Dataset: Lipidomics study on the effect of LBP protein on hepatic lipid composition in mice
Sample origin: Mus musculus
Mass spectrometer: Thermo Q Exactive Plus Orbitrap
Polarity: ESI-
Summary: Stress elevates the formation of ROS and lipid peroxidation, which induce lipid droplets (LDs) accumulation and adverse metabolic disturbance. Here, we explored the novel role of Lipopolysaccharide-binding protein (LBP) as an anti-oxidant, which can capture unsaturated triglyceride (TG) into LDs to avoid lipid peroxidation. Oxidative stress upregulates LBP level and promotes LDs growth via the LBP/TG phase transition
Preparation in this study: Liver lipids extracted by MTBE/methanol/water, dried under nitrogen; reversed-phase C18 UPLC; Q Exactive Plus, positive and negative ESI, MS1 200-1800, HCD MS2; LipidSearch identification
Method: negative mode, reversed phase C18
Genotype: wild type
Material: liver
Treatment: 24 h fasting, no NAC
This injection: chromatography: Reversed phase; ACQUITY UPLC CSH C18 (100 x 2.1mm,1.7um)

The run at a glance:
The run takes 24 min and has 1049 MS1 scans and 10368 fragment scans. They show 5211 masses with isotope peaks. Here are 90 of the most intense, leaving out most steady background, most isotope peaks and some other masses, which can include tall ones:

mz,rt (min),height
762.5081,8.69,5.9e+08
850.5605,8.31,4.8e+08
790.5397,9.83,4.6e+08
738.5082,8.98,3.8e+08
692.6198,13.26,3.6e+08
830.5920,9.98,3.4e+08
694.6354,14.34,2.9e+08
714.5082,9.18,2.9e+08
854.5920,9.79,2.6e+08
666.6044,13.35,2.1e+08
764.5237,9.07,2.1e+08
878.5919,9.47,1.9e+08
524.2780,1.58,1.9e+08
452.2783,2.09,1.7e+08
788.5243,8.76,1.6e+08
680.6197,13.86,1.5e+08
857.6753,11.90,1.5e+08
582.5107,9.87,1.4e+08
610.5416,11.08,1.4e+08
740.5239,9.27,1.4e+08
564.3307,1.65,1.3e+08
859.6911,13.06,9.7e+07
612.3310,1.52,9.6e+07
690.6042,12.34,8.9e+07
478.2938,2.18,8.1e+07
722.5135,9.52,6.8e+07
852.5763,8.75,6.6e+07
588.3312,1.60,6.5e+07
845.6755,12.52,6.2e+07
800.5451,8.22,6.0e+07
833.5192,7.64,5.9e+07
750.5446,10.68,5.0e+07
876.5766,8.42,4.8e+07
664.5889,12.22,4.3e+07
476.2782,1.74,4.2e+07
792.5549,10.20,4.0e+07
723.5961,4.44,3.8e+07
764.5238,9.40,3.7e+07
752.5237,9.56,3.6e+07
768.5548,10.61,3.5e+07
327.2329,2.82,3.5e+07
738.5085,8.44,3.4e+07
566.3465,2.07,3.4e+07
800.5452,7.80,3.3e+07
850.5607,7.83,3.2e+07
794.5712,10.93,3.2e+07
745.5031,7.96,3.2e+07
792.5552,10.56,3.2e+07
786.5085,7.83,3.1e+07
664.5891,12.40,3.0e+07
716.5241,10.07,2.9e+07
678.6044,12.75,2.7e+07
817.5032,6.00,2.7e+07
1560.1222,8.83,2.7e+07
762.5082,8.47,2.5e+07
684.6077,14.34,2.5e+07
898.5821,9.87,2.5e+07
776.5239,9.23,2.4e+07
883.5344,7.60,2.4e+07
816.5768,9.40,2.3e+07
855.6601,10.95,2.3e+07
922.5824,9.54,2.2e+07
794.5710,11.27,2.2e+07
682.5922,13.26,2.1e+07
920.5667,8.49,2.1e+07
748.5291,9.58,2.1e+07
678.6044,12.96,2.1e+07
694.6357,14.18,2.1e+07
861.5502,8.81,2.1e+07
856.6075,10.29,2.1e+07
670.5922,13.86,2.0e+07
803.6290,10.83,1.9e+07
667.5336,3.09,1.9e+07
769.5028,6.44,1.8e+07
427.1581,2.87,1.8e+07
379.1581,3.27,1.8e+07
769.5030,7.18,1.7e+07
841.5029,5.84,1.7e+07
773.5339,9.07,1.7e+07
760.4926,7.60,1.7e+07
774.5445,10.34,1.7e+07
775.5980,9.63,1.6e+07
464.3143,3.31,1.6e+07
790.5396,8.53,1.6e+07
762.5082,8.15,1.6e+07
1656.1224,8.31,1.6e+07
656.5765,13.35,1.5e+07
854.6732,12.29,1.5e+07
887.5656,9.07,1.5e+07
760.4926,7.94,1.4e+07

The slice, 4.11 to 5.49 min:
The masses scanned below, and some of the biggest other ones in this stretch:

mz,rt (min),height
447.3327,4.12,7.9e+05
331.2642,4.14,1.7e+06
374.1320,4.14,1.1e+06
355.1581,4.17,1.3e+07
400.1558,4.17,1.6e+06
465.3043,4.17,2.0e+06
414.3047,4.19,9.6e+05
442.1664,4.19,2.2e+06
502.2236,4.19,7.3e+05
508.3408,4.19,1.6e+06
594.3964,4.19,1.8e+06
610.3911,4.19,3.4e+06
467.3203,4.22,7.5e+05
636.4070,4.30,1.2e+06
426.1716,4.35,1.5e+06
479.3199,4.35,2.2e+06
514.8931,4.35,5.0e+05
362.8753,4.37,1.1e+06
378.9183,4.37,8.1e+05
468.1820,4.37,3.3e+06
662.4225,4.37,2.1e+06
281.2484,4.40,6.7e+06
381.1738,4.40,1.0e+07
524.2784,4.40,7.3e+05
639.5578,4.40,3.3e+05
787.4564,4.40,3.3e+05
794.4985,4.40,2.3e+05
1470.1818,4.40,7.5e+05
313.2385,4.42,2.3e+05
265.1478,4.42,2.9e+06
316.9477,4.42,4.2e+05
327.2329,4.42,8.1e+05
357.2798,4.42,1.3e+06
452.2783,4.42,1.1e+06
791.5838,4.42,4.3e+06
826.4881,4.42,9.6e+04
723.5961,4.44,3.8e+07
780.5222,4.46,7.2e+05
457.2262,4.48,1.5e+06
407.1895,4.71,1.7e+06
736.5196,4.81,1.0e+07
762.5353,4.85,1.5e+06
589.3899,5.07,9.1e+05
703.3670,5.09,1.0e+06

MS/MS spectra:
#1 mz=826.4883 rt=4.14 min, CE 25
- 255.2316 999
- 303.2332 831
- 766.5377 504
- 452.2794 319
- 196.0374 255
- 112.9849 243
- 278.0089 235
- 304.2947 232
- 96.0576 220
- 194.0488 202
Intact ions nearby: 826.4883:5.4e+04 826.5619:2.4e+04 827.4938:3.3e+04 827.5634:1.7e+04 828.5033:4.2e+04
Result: Fragment formulas: 452.2794 C28H38NO4-, 303.2332 C20H31O2-, 196.0374 C5H11NO5P-. The ion is C43H73NO12P-.

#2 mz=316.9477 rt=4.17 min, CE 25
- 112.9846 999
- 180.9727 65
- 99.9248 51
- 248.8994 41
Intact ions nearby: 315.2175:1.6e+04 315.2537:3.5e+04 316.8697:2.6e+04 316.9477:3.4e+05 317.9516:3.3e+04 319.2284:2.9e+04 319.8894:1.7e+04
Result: Reads as inorganic or metal-containing ion.

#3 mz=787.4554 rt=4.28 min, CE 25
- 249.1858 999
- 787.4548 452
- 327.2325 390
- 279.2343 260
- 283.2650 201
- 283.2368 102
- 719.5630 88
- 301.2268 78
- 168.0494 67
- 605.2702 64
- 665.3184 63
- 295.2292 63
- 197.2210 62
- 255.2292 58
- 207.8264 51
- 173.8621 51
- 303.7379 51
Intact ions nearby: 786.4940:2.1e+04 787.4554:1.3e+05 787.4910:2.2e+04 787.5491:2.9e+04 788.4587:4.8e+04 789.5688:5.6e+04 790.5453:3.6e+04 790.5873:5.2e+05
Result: C44H68O10P-; most likely C44H69O10P as [M-H]-. No structure assigned. This scan alone may not settle the call.

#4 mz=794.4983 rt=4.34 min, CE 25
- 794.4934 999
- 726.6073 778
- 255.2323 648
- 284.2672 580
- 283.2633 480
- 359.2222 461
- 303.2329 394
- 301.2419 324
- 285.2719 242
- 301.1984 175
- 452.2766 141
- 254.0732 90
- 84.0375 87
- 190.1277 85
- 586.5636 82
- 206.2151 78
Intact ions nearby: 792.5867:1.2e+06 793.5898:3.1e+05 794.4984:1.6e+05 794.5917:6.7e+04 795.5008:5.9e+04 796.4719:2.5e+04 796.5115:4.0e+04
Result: Peaks explained: 359.2222 C22H31O4-, 283.2633 C18H35O2-, 255.2323 C16H31O2-. Best ion formula, uncertain: C43H73NO10P-.

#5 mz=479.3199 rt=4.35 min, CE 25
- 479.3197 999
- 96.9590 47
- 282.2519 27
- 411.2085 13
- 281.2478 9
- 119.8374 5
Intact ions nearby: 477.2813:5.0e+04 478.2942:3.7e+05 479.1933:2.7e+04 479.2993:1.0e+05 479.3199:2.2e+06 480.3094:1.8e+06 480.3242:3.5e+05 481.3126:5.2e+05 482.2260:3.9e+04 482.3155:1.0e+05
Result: C28H47O4S-; most likely C28H48O4S as [M-H]-. No structure assigned.

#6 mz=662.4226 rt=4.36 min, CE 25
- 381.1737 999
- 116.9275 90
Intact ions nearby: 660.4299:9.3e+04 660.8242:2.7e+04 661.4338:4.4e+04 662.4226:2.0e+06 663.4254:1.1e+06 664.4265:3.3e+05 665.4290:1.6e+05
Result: Candidate ion formulas, none certain: C44H56NO4-, score 0.57. If right, neutral C44H57NO4, [M-H]-.

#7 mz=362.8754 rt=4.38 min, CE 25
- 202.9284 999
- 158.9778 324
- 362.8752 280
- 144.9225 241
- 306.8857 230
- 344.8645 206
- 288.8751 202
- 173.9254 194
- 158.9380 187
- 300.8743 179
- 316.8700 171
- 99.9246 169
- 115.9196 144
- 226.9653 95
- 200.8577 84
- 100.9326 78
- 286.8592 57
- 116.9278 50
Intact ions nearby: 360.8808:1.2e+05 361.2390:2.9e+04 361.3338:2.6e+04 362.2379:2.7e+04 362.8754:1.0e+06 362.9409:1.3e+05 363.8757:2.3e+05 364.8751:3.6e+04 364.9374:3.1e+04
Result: Reads as inorganic or metal-containing ion.

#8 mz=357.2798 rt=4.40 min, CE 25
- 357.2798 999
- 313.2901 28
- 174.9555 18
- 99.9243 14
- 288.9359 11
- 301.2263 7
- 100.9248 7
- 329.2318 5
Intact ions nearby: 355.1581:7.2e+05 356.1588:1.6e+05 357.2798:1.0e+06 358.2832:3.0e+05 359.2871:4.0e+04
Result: Tentatively the lipid FA 24:5 (C24H38O2, [M-H]-).

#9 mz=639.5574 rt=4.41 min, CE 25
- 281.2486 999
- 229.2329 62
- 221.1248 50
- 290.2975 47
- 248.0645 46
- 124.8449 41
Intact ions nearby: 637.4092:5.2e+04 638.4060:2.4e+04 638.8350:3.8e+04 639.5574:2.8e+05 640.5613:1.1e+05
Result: Best ion formula, uncertain: C39H75O6-.

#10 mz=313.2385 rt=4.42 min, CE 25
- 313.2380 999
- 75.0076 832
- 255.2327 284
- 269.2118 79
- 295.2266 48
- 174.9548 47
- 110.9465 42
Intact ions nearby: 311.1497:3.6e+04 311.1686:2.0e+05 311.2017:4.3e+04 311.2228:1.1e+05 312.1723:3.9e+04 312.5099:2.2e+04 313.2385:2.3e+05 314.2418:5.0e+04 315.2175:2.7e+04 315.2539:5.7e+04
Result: Assigned ions: 295.2266 C18H31O3-, 269.2118 C16H29O3-, 255.2327 C16H31O2-. C18H33O4-; most likely C18H34O4 as [M-H]-. No structure assigned.

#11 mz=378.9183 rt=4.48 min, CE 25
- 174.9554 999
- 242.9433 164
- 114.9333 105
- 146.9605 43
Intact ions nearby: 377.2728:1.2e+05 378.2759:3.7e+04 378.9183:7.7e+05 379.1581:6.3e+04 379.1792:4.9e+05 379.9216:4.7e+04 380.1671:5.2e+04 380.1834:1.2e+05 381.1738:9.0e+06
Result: Reads as inorganic or metal-containing ion.

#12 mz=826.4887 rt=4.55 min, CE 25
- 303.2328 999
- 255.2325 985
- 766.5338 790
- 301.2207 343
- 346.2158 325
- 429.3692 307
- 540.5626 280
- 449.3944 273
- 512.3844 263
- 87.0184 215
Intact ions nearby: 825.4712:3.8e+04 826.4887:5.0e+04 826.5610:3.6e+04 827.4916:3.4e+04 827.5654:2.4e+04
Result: Fragment formulas: 303.2328 C20H31O2-, 255.2325 C16H31O2-. Tentatively the lipid PS 35:5 (C41H70NO10P, [M+CH3COO]-).

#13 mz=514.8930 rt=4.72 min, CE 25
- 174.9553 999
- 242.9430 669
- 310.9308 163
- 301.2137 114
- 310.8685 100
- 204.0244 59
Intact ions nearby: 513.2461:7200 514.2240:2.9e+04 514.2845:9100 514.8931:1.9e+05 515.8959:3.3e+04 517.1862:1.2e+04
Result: Reads as inorganic or metal-containing ion.

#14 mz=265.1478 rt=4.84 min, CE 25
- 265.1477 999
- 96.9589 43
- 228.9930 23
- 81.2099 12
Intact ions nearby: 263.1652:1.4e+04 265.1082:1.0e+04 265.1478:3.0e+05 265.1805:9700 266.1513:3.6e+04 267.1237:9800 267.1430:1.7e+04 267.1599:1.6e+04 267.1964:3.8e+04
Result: The ion is C12H25O4S-. This scan alone may not settle the call.

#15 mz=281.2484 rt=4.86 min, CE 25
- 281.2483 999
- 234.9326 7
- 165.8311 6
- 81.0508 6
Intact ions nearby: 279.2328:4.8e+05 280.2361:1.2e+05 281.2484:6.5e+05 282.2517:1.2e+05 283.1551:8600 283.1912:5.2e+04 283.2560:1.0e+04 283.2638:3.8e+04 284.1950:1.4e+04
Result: Best ion formula, uncertain: C18H33O2-.

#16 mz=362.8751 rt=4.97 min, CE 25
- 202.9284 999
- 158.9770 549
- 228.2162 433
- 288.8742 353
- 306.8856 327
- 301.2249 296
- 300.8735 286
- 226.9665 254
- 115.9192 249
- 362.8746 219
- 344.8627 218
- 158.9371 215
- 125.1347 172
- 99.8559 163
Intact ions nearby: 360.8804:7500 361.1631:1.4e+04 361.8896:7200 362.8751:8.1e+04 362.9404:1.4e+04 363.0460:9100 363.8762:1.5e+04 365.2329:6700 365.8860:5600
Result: Reads as inorganic or metal-containing ion. This scan alone may not settle the call.

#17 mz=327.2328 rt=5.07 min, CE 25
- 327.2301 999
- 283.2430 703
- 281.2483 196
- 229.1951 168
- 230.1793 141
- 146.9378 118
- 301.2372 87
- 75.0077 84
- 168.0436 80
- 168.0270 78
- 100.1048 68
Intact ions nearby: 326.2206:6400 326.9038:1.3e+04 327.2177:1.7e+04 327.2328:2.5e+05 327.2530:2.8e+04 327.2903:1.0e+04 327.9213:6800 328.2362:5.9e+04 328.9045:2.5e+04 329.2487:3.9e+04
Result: Candidate ion formulas, none certain: C22H31O2-, score 0.30. Precursor loses CO2 to 283.2430.

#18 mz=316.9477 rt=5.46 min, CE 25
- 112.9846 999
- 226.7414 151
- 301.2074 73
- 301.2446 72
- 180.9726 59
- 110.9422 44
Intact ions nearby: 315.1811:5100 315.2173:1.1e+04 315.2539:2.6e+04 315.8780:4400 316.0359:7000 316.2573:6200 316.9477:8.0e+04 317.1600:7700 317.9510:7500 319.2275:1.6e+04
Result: Reads as inorganic or metal-containing ion.

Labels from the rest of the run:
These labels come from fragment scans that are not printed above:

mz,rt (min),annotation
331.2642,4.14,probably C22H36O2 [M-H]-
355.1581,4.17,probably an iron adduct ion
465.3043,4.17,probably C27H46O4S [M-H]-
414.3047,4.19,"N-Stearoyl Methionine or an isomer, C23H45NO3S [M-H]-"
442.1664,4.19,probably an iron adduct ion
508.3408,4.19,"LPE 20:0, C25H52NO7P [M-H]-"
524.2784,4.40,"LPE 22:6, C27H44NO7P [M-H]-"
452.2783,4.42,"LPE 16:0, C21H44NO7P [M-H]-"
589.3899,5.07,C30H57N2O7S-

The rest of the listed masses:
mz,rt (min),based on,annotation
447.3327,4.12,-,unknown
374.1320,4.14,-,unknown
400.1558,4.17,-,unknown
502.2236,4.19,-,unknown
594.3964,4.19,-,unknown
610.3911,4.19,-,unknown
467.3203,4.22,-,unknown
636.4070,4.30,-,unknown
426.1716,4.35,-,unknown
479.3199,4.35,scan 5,probably C28H48O4S [M-H]-
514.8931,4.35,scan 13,probably an inorganic or metal-containing ion
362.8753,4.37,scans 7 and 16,probably an inorganic or metal-containing ion
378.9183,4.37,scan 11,probably an inorganic or metal-containing ion
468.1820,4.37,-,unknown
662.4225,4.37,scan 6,unknown
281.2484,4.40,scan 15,tentatively C18H33O2-
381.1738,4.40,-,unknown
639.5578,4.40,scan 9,tentatively C39H75O6-
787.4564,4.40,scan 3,probably C44H69O10P [M-H]-
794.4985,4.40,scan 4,tentatively C43H73NO10P-
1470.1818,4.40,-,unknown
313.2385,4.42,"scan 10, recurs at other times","probably C18H34O4 [M-H]- (perhaps background, or a peak's tail)"
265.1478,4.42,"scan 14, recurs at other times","probably C12H25O4S- (perhaps background, or a peak's tail)"
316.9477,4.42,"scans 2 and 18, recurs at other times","probably an inorganic or metal-containing ion (perhaps background, or a peak's tail)"
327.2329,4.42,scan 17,unknown
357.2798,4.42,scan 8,"tentatively FA 24:5, C24H38O2 [M-H]-"
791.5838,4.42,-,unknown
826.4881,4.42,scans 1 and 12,"tentatively PS 35:5, C41H70NO10P [M+CH3COO]-"
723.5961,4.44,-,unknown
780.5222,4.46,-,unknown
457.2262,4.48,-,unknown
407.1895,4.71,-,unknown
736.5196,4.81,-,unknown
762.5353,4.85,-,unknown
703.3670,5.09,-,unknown